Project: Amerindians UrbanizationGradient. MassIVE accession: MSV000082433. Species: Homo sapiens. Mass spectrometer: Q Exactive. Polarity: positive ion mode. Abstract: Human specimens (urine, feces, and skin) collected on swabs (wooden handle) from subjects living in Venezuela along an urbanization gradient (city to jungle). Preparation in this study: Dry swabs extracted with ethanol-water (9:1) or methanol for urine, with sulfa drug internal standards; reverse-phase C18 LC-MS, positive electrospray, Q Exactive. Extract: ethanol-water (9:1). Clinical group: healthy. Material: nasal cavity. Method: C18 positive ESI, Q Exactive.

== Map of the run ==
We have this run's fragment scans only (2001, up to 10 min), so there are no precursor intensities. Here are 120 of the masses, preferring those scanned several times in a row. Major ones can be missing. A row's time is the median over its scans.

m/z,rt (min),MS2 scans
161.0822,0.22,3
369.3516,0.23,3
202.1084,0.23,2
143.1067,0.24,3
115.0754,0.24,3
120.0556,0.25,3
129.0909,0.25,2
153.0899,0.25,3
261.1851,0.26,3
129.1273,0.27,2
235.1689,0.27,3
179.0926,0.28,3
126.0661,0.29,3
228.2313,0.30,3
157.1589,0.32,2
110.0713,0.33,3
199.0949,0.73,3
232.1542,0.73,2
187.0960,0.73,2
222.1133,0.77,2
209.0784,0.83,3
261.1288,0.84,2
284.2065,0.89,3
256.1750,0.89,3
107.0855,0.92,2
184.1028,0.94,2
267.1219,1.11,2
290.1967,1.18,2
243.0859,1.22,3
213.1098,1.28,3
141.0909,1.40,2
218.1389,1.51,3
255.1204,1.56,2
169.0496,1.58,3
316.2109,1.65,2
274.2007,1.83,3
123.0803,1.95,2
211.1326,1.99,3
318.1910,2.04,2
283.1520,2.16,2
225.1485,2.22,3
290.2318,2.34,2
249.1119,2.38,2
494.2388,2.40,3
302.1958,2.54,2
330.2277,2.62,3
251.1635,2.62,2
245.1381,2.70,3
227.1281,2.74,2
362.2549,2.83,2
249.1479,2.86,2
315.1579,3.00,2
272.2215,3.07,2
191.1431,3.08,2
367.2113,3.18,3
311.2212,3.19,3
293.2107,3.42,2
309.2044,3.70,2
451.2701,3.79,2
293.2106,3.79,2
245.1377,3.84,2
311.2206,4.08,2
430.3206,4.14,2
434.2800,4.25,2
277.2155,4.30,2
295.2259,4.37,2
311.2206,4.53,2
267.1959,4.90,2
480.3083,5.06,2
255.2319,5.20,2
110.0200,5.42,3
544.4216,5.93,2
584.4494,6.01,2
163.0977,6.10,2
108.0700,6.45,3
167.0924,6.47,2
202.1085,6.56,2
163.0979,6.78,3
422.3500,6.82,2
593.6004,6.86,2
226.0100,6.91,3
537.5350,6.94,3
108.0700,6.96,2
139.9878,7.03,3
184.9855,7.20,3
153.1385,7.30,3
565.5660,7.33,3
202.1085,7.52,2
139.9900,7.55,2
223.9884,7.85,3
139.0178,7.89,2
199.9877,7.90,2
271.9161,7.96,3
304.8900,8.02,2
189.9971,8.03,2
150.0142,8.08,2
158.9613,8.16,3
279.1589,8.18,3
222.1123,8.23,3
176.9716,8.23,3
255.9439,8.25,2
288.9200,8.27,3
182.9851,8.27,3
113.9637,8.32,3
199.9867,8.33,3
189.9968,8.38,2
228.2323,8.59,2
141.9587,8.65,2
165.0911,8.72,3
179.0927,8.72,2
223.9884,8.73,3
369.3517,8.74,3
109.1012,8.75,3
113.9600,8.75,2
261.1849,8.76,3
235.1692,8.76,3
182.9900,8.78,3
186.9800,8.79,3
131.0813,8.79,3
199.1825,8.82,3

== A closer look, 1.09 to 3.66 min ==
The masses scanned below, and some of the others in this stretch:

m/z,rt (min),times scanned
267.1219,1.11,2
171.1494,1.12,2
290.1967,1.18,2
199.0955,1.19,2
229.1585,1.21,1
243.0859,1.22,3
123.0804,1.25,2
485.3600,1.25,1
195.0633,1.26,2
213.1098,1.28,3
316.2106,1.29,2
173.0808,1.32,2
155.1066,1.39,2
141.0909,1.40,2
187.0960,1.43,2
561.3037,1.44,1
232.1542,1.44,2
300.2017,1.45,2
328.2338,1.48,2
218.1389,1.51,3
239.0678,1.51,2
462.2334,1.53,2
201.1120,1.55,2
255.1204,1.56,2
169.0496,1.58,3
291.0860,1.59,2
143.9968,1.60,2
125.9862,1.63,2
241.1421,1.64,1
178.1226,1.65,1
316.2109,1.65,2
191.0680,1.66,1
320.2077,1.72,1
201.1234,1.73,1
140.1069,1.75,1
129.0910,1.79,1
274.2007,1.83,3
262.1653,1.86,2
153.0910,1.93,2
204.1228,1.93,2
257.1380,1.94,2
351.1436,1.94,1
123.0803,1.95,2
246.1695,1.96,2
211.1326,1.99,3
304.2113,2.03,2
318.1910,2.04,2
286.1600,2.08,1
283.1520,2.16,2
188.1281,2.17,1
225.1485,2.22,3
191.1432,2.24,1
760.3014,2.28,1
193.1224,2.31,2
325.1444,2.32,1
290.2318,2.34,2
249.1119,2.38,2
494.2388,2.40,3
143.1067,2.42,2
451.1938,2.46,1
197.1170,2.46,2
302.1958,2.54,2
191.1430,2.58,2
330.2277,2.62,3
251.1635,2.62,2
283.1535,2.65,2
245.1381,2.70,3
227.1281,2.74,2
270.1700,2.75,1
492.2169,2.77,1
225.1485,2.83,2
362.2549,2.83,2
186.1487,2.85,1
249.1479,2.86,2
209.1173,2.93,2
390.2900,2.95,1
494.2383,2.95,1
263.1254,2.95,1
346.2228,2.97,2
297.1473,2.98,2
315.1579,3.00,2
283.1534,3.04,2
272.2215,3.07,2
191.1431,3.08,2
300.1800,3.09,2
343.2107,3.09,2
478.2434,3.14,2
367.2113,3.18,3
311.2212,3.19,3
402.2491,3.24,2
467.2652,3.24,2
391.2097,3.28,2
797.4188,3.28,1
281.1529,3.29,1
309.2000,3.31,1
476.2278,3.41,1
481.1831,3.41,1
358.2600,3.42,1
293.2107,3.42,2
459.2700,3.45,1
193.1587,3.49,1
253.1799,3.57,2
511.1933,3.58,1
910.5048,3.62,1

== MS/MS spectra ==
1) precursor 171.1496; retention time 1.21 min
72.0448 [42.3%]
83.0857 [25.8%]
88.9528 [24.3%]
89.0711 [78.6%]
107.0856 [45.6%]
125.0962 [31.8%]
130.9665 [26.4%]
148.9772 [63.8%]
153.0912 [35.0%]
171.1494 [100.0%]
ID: Tentatively 3-Cyclohexyl-1,1-dimethylurea, CN(C)C(=O)NC1CCCCC1 or a related isomer (C9H18N2O, [M+H]+).

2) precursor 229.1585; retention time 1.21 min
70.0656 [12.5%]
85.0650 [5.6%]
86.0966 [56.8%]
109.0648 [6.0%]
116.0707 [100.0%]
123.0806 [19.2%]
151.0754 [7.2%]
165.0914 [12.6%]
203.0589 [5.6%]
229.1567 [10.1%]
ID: By mass alone: 85.0650 C5H9O+.

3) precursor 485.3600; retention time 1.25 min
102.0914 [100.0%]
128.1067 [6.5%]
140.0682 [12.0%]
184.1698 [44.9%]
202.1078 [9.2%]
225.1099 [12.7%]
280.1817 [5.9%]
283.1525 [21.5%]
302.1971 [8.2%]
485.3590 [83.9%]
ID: Tentatively CC1(C)CC(OC(=O)CCC(=O)OC2CC(C)(C)N(CCO)C(C)(C)C2)CC(C)(C)N1CCO or a related isomer (C26H48N2O6, [M+H]+).
Peak formulas, by exact mass:
102.0914 C5H12NO+
128.1067 C7H14NO+
184.1698 C11H22NO+
202.1078 C9H16NO4+
302.1971 C15H28NO5+
485.3590 precursor
Possible structures for C26H48N2O6 [M+H]+ (probability):
39% CC1(C)CC(OC(=O)CCC(=O)OC2CC(C)(C)N(CCO)C(C)(C)C2)CC(C)(C)N1CCO
6% CCON1C(C)(C)CC(OC(=O)CCC(=O)OC2CC(C)(C)N(OCC)C(C)(C)C2)CC1(C)C
55% something else

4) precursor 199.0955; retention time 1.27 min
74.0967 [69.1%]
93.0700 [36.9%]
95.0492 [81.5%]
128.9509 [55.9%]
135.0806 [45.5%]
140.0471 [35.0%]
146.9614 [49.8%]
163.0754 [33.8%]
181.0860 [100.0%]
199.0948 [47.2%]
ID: C10H15O4+; most likely C10H14O4 as [M+H]+. No structure assigned. This scan alone may not settle the call.
Peak formulas, by exact mass:
93.0700 C7H9+
95.0492 C6H7O+
135.0806 C9H11O+ (loss of CH2O2 + H2O)
140.0471 C7H8O3+•
163.0754 C10H11O2+ (loss of 2 H2O)
181.0860 C10H13O3+ (loss of H2O)
199.0948 precursor
Possible structures for C10H14O4 [M+H]+ (probability):
21% 1-(2-methyl-5-oxooxolan-2-yl)pentane-1,4-dione, CC(=O)CCC(=O)C1(C)CCC(=O)O1
79% something else

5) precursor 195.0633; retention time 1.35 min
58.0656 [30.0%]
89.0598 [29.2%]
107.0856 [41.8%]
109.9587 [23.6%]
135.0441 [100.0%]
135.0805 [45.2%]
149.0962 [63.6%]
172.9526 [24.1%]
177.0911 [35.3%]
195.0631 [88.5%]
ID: By mass alone: 107.0856 C8H11+, 89.0598 C4H9O2+, 58.0656 C3H8N+. Commonly read as 89.0598 (polyethylene glycol unit), though other structures fit.

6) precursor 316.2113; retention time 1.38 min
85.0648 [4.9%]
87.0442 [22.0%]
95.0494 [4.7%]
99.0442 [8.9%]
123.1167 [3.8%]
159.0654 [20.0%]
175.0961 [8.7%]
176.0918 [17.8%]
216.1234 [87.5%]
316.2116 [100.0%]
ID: [M+H]+ of C16H29NO5; best candidate, uncertain: COC(=O)CCC(=O)OCCN1C(C)(C)CC(O)CC1(C)C.
Peak formulas, by exact mass:
85.0648 C5H9O+
87.0442 C4H7O2+
95.0494 C6H7O+
99.0442 C5H7O2+
123.1167 C9H15+
159.0654 C7H11O4+
175.0961 C8H15O4+
176.0918 C7H14NO4+
216.1234 C10H18NO4+
316.2116 precursor
Possible structures for C16H29NO5 [M+H]+ (probability):
63% COC(=O)CCC(=O)OCCN1C(C)(C)CC(O)CC1(C)C
6% C=C(CC(=O)OC)OOCCN1C(C)(C)CC(O)CC1(C)C
3% COC(=O)CCC(=O)OCCN1C(C)(C)CCC(O)C1(C)C
28% something else

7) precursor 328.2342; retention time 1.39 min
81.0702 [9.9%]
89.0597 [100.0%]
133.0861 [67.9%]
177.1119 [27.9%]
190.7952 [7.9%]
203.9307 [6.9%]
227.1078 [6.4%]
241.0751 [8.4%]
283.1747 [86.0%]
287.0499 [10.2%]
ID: [M+NH4]+ of C14H30O7; best candidate, uncertain: CCOCCOCCOCCOCCOCCOCCO. Class: Organooxygen compounds.
Peak formulas, by exact mass:
81.0702 C6H9+
89.0597 C4H9O2+
177.1119 C8H17O4+
283.1747 C12H27O7+ (loss of C2H7N)
Possible structures for C14H30O7 [M+NH4]+ (probability):
60% CCOCCOCCOCCOCCOCCOCCO
40% something else

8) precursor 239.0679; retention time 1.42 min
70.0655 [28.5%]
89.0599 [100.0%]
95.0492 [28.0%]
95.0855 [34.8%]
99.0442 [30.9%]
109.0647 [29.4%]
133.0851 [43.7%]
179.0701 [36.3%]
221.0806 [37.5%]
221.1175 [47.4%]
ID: By mass alone: 99.0442 C5H7O2+, 95.0855 C7H11+, 89.0599 C4H9O2+, 70.0655 C4H8N+. Commonly read as 89.0599 (polyethylene glycol unit), 70.0655 (proline immonium), though other structures fit.

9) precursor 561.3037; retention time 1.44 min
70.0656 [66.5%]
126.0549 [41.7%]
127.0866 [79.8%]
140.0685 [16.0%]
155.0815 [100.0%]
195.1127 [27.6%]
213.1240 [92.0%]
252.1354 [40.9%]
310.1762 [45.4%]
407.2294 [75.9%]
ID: C27H41N6O7+; most likely C27H40N6O7 as [M+H]+. No structure assigned. Class: Polypeptides.
Peak formulas, by exact mass:
70.0656 C4H8N+
126.0549 C6H8NO2+
127.0866 C6H11N2O+
140.0685 C5H8N4O+•
155.0815 C7H11N2O2+
195.1127 C10H15N2O2+
213.1240 C10H17N2O3+
252.1354 C12H18N3O3+
310.1762 C15H24N3O4+
407.2294 C20H31N4O5+
Possible structures for C27H40N6O7 [M+H]+ (probability):
47% NCC(=O)N1CCCC1C(=O)N1CCCC1C(=O)N1CCCC1C(=O)N1CCCC1C(=O)N1CCCC1C(=O)O
3% O=C(NCC(=O)N1CCCC1C(=O)N1CCCC1C(=O)N1CCCC1C(=O)N1CCCC1C(=O)O)C1CCCN1 (in silico)
50% something else

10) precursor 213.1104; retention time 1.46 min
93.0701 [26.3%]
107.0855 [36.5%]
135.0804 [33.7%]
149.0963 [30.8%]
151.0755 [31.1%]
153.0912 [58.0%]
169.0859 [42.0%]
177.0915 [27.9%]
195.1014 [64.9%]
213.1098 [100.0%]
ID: Best ion formula, uncertain: C9H18NaO4+. The call may need more than this one scan.

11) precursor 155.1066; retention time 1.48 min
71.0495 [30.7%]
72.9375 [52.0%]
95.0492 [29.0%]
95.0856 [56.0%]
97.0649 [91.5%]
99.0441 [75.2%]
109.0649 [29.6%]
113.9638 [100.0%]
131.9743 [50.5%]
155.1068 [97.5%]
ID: The ion is C9H15O2+. May be an in-source fragment.
Peak formulas, by exact mass:
71.0495 C4H7O+ (loss of C5H8O)
95.0492 C6H7O+ (loss of C3H8O)
95.0856 C7H11+ (loss of C2H4O2)
97.0649 C6H9O+ (loss of C3H6O)
99.0441 C5H7O2+ (loss of C4H8)
109.0649 C7H9O+ (loss of C2H6O)
155.1068 precursor

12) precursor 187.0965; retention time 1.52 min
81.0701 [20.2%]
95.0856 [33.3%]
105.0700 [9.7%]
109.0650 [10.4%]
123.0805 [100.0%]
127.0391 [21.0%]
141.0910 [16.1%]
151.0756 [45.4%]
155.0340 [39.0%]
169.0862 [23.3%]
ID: C9H15O4+; most likely C9H14O4 as [M+H]+. No structure assigned.
Peak formulas, by exact mass:
81.0701 C6H9+
95.0856 C7H11+ (loss of C2H4O4)
105.0700 C8H9+
109.0650 C7H9O+ (loss of C2H6O3)
127.0391 C6H7O3+ (loss of C3H8O)
141.0910 C8H13O2+ (loss of CH2O2)
151.0756 C9H11O2+ (loss of 2 H2O)
169.0862 C9H13O3+ (loss of H2O)

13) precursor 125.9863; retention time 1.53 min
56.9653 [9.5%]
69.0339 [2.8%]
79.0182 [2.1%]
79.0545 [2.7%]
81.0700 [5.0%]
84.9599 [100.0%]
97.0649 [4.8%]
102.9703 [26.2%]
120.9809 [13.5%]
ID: Likely calcium adduct ion: CaC3H4NO2+.

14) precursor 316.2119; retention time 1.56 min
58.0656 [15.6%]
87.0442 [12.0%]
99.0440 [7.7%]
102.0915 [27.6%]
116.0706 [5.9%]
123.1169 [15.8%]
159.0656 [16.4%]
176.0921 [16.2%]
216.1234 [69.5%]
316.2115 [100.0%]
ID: [M+H]+ of C16H29NO5; best candidate, uncertain: COC(=O)CCC(=O)OCCN1C(C)(C)CC(O)CC1(C)C.
Peak formulas, by exact mass:
58.0656 C3H8N+
87.0442 C4H7O2+
99.0440 C5H7O2+
102.0915 C5H12NO+
116.0706 C5H10NO2+
123.1169 C9H15+
159.0656 C7H11O4+
176.0921 C7H14NO4+
216.1234 C10H18NO4+
316.2115 precursor
Possible structures for C16H29NO5 [M+H]+ (probability):
61% COC(=O)CCC(=O)OCCN1C(C)(C)CC(O)CC1(C)C
6% C=C(CC(=O)OC)OOCCN1C(C)(C)CC(O)CC1(C)C
3% COC(=O)CCC(=O)OCCN1C(C)(C)CCC(O)C1(C)C
30% something else

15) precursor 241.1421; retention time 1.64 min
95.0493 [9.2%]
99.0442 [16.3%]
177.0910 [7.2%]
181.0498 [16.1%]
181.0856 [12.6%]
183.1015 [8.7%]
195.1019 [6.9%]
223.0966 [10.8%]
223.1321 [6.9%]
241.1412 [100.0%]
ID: Mass differences fit H2O to 223.1321. By mass alone: 99.0442 C5H7O2+, 95.0493 C6H7O+.

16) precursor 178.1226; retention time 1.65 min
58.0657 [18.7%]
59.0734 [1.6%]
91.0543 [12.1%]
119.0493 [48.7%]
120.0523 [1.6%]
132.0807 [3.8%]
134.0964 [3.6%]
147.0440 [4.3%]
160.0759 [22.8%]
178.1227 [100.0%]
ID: C11H16NO+; most likely C11H16NO as [M]+. No structure assigned.
Peak formulas, by exact mass:
58.0657 C3H8N+
91.0543 C7H7+ (loss of C4H9NO)
119.0493 C8H7O+ (loss of C3H9N)
132.0807 C9H10N+ (loss of C2H6O)
134.0964 C9H12N+ (loss of C2H4O)
178.1227 precursor
Possible structures for C11H16NO [M]+ (probability):
19% (2-formylphenyl)methyl-trimethylazanium, C[N+](C)(C)Cc1ccccc1C=O
5% (3-formylphenyl)methyl-trimethylazanium, C[N+](C)(C)Cc1cccc(C=O)c1
3% trimethyl(phenacyl)azanium, C[N+](C)(C)CC(=O)c1ccccc1
73% something else

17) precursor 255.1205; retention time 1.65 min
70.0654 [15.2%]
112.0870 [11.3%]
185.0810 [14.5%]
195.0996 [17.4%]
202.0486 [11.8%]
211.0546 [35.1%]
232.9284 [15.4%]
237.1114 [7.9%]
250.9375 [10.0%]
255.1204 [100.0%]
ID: Mass differences fit H2O to 237.1114, C2H4O2 to 195.0996. By mass alone: 70.0654 C4H8N+. Commonly read as 70.0654 (proline immonium), though other structures fit.

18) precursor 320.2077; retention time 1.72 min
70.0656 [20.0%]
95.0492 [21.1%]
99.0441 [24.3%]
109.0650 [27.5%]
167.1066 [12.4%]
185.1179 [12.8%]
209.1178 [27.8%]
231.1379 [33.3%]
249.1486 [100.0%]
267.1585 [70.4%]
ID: The ion is C15H30NO6+.
Peak formulas, by exact mass:
95.0492 C6H7O+
99.0441 C5H7O2+
109.0650 C7H9O+
167.1066 C10H15O2+
185.1179 C10H17O3+
209.1178 C12H17O3+
231.1379 C15H19O2+
249.1486 C15H21O3+
267.1585 C15H23O4+ (loss of 2 H2O + NH3)

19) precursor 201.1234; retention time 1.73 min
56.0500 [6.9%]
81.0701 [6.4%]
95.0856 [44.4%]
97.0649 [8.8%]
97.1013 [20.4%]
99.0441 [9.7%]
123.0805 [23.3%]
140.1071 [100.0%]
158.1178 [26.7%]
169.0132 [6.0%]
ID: The ion is C9H17N2O3+.
Peak formulas, by exact mass:
56.0500 C3H6N+
81.0701 C6H9+
95.0856 C7H11+
97.0649 C6H9O+
97.1013 C7H13+
99.0441 C5H7O2+
140.1071 C8H14NO+ (loss of CH3NO2)
158.1178 C8H16NO2+ (loss of HNCO)

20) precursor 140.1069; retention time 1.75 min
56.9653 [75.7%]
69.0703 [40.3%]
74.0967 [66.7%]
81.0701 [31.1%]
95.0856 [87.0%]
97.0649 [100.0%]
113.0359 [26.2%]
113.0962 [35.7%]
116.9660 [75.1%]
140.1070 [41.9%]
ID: The ion is C8H14NO+.
Peak formulas, by exact mass:
69.0703 C5H9+ (loss of C3H5NO)
74.0967 C4H12N+ (loss of C4H2O)
81.0701 C6H9+ (loss of C2H5NO)
95.0856 C7H11+ (loss of CH3NO)
97.0649 C6H9O+ (loss of C2H5N)
113.0962 C7H13O+ (loss of HCN)
140.1070 precursor

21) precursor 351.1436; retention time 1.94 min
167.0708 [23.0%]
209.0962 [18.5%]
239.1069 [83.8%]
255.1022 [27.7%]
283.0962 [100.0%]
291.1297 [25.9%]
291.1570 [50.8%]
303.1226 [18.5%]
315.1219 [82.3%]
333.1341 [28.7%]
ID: Level 4: C18H22O7 | [M+H]+.
Peak formulas, by exact mass:
167.0708 C9H11O3+
209.0962 C15H13O+
239.1069 C16H15O2+
255.1022 C16H15O3+
283.0962 C17H15O4+
303.1226 C17H19O5+ (loss of CH4O2)
315.1219 C18H19O5+ (loss of 2 H2O)
333.1341 C18H21O6+ (loss of H2O)

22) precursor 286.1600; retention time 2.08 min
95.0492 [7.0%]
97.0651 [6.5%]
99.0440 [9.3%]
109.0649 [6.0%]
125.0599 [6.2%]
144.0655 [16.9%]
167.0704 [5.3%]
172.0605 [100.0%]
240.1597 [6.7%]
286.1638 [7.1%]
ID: By mass alone: 125.0599 C7H9O2+, 97.0651 C6H9O+.

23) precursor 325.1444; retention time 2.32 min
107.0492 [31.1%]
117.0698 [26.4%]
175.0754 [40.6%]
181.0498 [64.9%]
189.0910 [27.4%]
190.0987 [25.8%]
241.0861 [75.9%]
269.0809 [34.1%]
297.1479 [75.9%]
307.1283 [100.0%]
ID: C20H21O4+; most likely C20H20O4 as [M+H]+. No structure assigned.
Peak formulas, by exact mass:
107.0492 C7H7O+
117.0698 C9H9+
175.0754 C11H11O2+
181.0498 C9H9O4+
189.0910 C12H13O2+
190.0987 C12H14O2+•
241.0861 C15H13O3+ (loss of C5H8O)
269.0809 C16H13O4+ (loss of C4H8)
297.1479 C19H21O3+ (loss of CO)

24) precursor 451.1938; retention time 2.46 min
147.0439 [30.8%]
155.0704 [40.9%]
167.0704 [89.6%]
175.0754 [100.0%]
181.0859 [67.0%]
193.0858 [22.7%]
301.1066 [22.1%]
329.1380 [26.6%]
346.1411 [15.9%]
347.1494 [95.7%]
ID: C23H31O9+; most likely C23H30O9 as [M+H]+. No structure assigned.
Peak formulas, by exact mass:
147.0439 C9H7O2+
155.0704 C8H11O3+
167.0704 C9H11O3+
175.0754 C11H11O2+
181.0859 C10H13O3+
193.0858 C11H13O3+
301.1066 C17H17O5+
329.1380 C19H21O5+
346.1411 C19H22O6+•
347.1494 C19H23O6+

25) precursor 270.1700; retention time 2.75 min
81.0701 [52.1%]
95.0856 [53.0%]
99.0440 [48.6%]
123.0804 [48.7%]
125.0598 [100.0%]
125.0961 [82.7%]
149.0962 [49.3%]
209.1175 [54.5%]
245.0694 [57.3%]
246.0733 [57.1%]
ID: The ion is C14H24NO4+.
Peak formulas, by exact mass:
81.0701 C6H9+
95.0856 C7H11+
99.0440 C5H7O2+
125.0598 C7H9O2+
149.0962 C10H13O+
209.1175 C12H17O3+ (loss of C2H7NO)

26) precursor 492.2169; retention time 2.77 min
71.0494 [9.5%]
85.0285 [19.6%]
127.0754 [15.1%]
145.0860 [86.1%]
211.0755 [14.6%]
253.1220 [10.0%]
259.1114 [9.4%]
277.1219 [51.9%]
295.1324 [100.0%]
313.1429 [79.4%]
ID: Formula candidates: C32H30NO4+, score 0.71; C24H34N3O6S+, score 0.12. Top candidate: [M+H]+ of C32H29NO4. Assuming C32H30NO4+: assigned ions: 313.1429 C19H21O4+, 295.1324 C19H19O3+, 277.1219 C19H17O2+, 259.1114 C19H15O+, 253.1220 C17H17O2+, 211.0755 C14H11O2+, 145.0860 C7H13O3+, 127.0754 C7H11O2+, 85.0285 C4H5O2+, 71.0494 C4H7O+.

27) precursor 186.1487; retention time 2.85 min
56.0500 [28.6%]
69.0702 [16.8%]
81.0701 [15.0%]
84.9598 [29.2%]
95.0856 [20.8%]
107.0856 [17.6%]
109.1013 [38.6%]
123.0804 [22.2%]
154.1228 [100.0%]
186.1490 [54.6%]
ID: C10H20NO2+; most likely C10H19NO2 as [M+H]+. No structure assigned.
Peak formulas, by exact mass:
56.0500 C3H6N+
69.0702 C5H9+
81.0701 C6H9+
95.0856 C7H11+ (loss of C3H9NO2)
107.0856 C8H11+
109.1013 C8H13+ (loss of C2H7NO2)
154.1228 C9H16NO+ (loss of CH4O)
186.1490 precursor

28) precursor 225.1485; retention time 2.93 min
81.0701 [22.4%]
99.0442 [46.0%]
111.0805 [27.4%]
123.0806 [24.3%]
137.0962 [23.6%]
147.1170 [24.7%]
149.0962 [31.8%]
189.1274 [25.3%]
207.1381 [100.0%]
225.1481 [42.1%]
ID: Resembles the [M+H-H2O]+ spectrum of 2-(6-hydroxy-6-methyloctyl)-2H-furan-5-one (CCC(C)(O)CCCCCC1C=CC(=O)O1, m/z 209.1536); the precursor differs by +O. That gives C13H21O3+. The link is tentative.
Peak formulas, by exact mass:
81.0701 C6H9+
99.0442 C5H7O2+
111.0805 C7H11O+
137.0962 C9H13O+ (loss of C4H8O2)
147.1170 C11H15+ (loss of C2H6O3)
149.0962 C10H13O+ (loss of C3H8O2)
189.1274 C13H17O+ (loss of 2 H2O)
207.1381 C13H19O2+ (loss of H2O)
225.1481 precursor

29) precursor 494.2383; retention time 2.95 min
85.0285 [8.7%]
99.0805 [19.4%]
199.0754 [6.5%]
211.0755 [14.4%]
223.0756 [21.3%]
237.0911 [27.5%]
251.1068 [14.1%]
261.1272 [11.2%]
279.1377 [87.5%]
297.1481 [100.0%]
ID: C25H36NO9+; most likely C25H32O9 as [M+NH4]+. No structure assigned.
Peak formulas, by exact mass:
85.0285 C4H5O2+
99.0805 C6H11O+
199.0754 C13H11O2+
211.0755 C14H11O2+
223.0756 C15H11O2+
237.0911 C16H13O2+
251.1068 C17H15O2+
261.1272 C19H17O+
297.1481 C19H21O3+

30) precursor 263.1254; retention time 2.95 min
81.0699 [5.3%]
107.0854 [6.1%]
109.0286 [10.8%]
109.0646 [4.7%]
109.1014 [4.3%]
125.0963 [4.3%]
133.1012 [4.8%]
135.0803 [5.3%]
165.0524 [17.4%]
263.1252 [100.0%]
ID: The ion is C13H20NaO4+. This ion alone may not settle the call.
Peak formulas, by exact mass:
81.0699 C6H9+
107.0854 C8H11+
109.0286 C6H5O2+
109.0646 C7H9O+
109.1014 C8H13+
135.0803 C9H11O+
165.0524 C7H10NaO3+ (loss of C6H10O)
263.1252 precursor

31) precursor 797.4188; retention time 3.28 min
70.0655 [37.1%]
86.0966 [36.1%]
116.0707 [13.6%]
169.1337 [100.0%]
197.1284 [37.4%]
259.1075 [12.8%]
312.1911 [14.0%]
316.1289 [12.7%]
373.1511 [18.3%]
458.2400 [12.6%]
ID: C39H57N8O10+; most likely C39H56N8O10 as [M+H]+. No structure assigned. Class: Polypeptides.
Peak formulas, by exact mass:
70.0655 C4H8N+
86.0966 C5H12N+
116.0707 C5H10NO2+
169.1337 C9H17N2O+
197.1284 C10H17N2O2+
259.1075 C14H15N2O3+
312.1911 C15H26N3O4+
316.1289 C16H18N3O4+

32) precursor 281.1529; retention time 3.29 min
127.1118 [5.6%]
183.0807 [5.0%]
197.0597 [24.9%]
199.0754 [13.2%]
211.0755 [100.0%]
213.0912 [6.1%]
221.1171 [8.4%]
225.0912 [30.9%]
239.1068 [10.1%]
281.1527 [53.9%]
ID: C19H21O2+; most likely C19H20O2 as [M+H]+. No structure assigned.
Peak formulas, by exact mass:
127.1118 C8H15O+
183.0807 C13H11O+ (loss of C6H10O)
197.0597 C13H9O2+ (loss of C6H12)
199.0754 C13H11O2+ (loss of C6H10)
211.0755 C14H11O2+ (loss of C5H10)
213.0912 C14H13O2+ (loss of C5H8)
225.0912 C15H13O2+ (loss of C4H8)
239.1068 C16H15O2+ (loss of C3H6)
281.1527 precursor
Possible structures for C19H20O2 [M+H]+ (probability):
37% Oc1ccc2cc1Oc1ccc(cc1)CCCC=CCC2
4% CC1(C2CC2)c2cc(ccc2O)CCc2ccc(O)c1c2
59% something else

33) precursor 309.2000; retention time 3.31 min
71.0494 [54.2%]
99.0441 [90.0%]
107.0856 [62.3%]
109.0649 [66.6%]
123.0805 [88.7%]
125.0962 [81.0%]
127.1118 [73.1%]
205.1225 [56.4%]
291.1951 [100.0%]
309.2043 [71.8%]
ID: By mass alone: 107.0856 C8H11+, 71.0494 C4H7O+.

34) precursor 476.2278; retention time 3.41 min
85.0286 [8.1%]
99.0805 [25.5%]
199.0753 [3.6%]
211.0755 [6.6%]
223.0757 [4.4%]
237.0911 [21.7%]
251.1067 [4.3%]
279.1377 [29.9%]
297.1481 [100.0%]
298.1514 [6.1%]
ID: C25H34NO8+; most likely C25H30O8 as [M+NH4]+. No structure assigned.
Peak formulas, by exact mass:
85.0286 C4H5O2+
99.0805 C6H11O+
211.0755 C14H11O2+
223.0757 C15H11O2+
237.0911 C16H13O2+
251.1067 C17H15O2+
279.1377 C19H19O2+
297.1481 C19H21O3+
Possible structures for C25H30O8 [M+NH4]+ (probability):
14% O=C1CCCCc2ccc(O)c(c2)-c2cc(ccc2OC2OC(CO)C(O)C(O)C2O)CC1
11% O=C1CCCCc2ccc(OC3OC(CO)C(O)C(O)C3O)c(c2)Oc2ccc(cc2)CC1
75% something else

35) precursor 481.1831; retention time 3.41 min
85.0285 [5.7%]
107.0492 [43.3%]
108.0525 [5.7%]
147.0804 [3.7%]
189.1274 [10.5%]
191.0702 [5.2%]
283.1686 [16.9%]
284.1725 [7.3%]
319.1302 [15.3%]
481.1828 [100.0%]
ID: Elutes with scan 34, and together they fit one molecule, C25H30O8, as [M+NH4]+ there and [M+Na]+ here. That would make the ion C25H30NaO8+.
Peak formulas, by exact mass:
85.0285 C4H5O2+
107.0492 C7H7O+
147.0804 C10H11O+
189.1274 C13H17O+
191.0702 C11H11O3+
319.1302 C19H20NaO3+
481.1828 precursor

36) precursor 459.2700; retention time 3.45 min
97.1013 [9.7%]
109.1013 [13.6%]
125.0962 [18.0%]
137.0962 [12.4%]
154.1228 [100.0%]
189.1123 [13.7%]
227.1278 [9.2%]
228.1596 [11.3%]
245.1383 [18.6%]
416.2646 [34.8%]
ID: C22H39N2O8+; most likely C22H38N2O8 as [M+H]+. No structure assigned.
Peak formulas, by exact mass:
97.1013 C7H13+
109.1013 C8H13+
137.0962 C9H13O+
154.1228 C9H16NO+
189.1123 C9H17O4+
227.1278 C12H19O4+
228.1596 C12H22NO3+
245.1383 C12H21O5+
416.2646 C21H38NO7+ (loss of HNCO)

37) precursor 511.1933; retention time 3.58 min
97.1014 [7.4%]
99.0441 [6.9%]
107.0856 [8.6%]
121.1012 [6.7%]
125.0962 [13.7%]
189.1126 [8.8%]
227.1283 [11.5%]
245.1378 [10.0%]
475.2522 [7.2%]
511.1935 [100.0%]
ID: C26H32NaO9+; most likely C26H32O9 as [M+Na]+. No structure assigned.
Peak formulas, by exact mass:
97.1014 C7H13+
99.0441 C5H7O2+
107.0856 C8H11+
189.1126 C9H17O4+
227.1283 C12H19O4+
245.1378 C12H21O5+
511.1935 precursor

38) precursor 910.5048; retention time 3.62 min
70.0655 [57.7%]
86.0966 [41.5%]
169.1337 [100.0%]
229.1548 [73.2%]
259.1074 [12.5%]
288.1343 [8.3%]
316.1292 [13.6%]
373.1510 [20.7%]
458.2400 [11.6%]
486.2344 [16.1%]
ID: C45H68N9O11+; most likely C45H67N9O11 as [M+H]+. No structure assigned. Class: Polypeptides.
Peak formulas, by exact mass:
70.0655 C4H8N+
86.0966 C5H12N+
169.1337 C9H17N2O+
229.1548 C11H21N2O3+
259.1074 C14H15N2O3+
288.1343 C15H18N3O3+

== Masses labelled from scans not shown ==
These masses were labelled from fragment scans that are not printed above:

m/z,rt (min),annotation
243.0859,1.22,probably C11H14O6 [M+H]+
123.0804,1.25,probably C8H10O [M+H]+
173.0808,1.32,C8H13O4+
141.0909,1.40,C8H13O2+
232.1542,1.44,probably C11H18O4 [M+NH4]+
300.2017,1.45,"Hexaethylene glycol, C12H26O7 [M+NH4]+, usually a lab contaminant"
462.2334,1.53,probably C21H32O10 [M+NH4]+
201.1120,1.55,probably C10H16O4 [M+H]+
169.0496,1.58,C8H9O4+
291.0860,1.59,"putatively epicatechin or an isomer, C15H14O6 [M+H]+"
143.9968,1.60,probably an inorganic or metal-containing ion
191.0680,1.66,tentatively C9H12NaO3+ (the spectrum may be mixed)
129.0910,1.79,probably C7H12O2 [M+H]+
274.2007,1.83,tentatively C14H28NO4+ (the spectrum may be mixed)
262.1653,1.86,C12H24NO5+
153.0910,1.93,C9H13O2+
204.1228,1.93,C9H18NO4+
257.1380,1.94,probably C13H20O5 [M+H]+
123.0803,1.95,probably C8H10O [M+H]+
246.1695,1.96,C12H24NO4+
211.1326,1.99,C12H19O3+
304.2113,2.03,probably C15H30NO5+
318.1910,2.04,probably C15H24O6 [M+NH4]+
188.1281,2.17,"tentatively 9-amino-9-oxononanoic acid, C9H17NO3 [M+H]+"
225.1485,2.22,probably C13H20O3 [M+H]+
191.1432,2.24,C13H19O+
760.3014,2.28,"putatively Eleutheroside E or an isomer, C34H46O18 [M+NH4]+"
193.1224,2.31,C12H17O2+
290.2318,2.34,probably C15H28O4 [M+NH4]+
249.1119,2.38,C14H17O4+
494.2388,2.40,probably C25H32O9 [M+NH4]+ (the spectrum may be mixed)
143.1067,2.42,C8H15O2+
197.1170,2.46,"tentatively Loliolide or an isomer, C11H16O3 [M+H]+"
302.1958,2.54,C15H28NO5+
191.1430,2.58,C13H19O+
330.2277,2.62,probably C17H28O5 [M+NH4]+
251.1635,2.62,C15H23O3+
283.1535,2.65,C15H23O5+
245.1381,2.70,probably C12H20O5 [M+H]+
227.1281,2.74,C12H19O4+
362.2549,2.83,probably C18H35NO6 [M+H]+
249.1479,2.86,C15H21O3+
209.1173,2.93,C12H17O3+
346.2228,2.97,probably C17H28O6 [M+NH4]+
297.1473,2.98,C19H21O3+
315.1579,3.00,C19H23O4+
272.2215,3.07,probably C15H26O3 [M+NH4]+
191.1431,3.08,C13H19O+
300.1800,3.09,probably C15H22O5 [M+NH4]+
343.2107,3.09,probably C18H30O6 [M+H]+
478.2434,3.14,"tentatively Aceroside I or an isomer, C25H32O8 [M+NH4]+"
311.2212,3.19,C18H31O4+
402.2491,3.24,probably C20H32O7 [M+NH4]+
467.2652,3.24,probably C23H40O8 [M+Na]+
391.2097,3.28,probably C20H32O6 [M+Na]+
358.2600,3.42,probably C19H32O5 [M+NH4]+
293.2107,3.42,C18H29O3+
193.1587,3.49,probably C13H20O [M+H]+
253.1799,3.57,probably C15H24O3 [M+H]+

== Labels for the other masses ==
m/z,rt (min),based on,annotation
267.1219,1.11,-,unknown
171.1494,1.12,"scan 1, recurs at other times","tentatively 3-Cyclohexyl-1,1-dimethylurea or an isomer, C9H18N2O [M+H]+ (perhaps background, or a peak's tail)"
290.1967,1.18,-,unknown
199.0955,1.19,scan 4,probably C10H14O4 [M+H]+
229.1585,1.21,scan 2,unknown
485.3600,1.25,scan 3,"tentatively CC1(C)CC(OC(=O)CCC(=O)OC2CC(C)(C)N(CCO)C(C)(C)C2)CC(C)(C)N1CCO or an isomer, C26H48N2O6 [M+H]+, usually a lab contaminant"
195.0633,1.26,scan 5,unknown
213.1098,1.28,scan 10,tentatively C9H18NaO4+
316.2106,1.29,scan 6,"tentatively COC(=O)CCC(=O)OCCN1C(C)(C)CC(O)CC1(C)C, C16H29NO5 [M+H]+, usually a lab contaminant"
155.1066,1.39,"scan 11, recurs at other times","C9H15O2+ (perhaps background, or a peak's tail)"
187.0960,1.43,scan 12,probably C9H14O4 [M+H]+
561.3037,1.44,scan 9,probably C27H40N6O7 [M+H]+
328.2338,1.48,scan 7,"tentatively CCOCCOCCOCCOCCOCCOCCO, C14H30O7 [M+NH4]+, usually a lab contaminant"
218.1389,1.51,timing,probably [M+NH4]+ of the molecule that gives 201.1120 (C10H16O4)
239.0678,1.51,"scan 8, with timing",probably [M+K]+ of the molecule that gives 201.1120 (C10H16O4)
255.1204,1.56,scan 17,unknown
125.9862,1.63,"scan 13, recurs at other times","probably a calcium adduct ion (perhaps background, or a peak's tail)"
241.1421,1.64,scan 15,unknown
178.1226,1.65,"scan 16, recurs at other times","probably C11H16NO [M]+ (perhaps background, or a peak's tail)"
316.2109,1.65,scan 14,"tentatively COC(=O)CCC(=O)OCCN1C(C)(C)CC(O)CC1(C)C, C16H29NO5 [M+H]+, usually a lab contaminant"
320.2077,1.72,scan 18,C15H30NO6+
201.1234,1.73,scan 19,C9H17N2O3+
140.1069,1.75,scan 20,C8H14NO+
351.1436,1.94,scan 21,probably C18H22O7 [M+H]+
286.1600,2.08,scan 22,unknown
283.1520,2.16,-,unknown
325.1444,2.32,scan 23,probably C20H20O4 [M+H]+
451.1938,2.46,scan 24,probably C23H30O9 [M+H]+
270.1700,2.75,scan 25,C14H24NO4+
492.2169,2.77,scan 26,unknown
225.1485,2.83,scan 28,C13H21O3+
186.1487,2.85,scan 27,probably C10H19NO2 [M+H]+
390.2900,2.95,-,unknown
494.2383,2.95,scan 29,probably C25H32O9 [M+NH4]+
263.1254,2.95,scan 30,probably C13H20NaO4+
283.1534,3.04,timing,probably [M+H]+ of the molecule that gives 300.1800 (C15H22O5)
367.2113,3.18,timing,probably [M+H-H2O]+ of the molecule that gives 402.2491 (C20H32O7)
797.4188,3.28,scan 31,probably C39H56N8O10 [M+H]+
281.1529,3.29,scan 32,probably C19H20O2 [M+H]+
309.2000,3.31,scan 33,unknown
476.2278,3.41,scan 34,probably C25H30O8 [M+NH4]+
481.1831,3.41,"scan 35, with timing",probably [M+Na]+ of the molecule that gives 476.2278 (C25H30O8)
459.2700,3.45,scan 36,probably C22H38N2O8 [M+H]+
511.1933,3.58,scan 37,probably C26H32O9 [M+Na]+
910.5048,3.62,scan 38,probably C45H67N9O11 [M+H]+

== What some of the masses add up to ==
- At 1.55 min, 3 masses probably come from one molecule, C10H16O4: 201.1120 [M+H]+, 218.1389 [M+NH4]+ and 239.0678 [M+K]+.
- At 3.09 min, 2 masses probably come from one molecule, C15H22O5: 300.1800 [M+NH4]+ and 283.1534 [M+H]+.
- At 3.24 min, 2 masses probably come from one molecule, C20H32O7: 402.2491 [M+NH4]+ and 367.2113 [M+H-H2O]+.
- At 3.41 min, 2 masses probably come from one molecule, C25H30O8: 476.2278 [M+NH4]+ and 481.1831 [M+Na]+.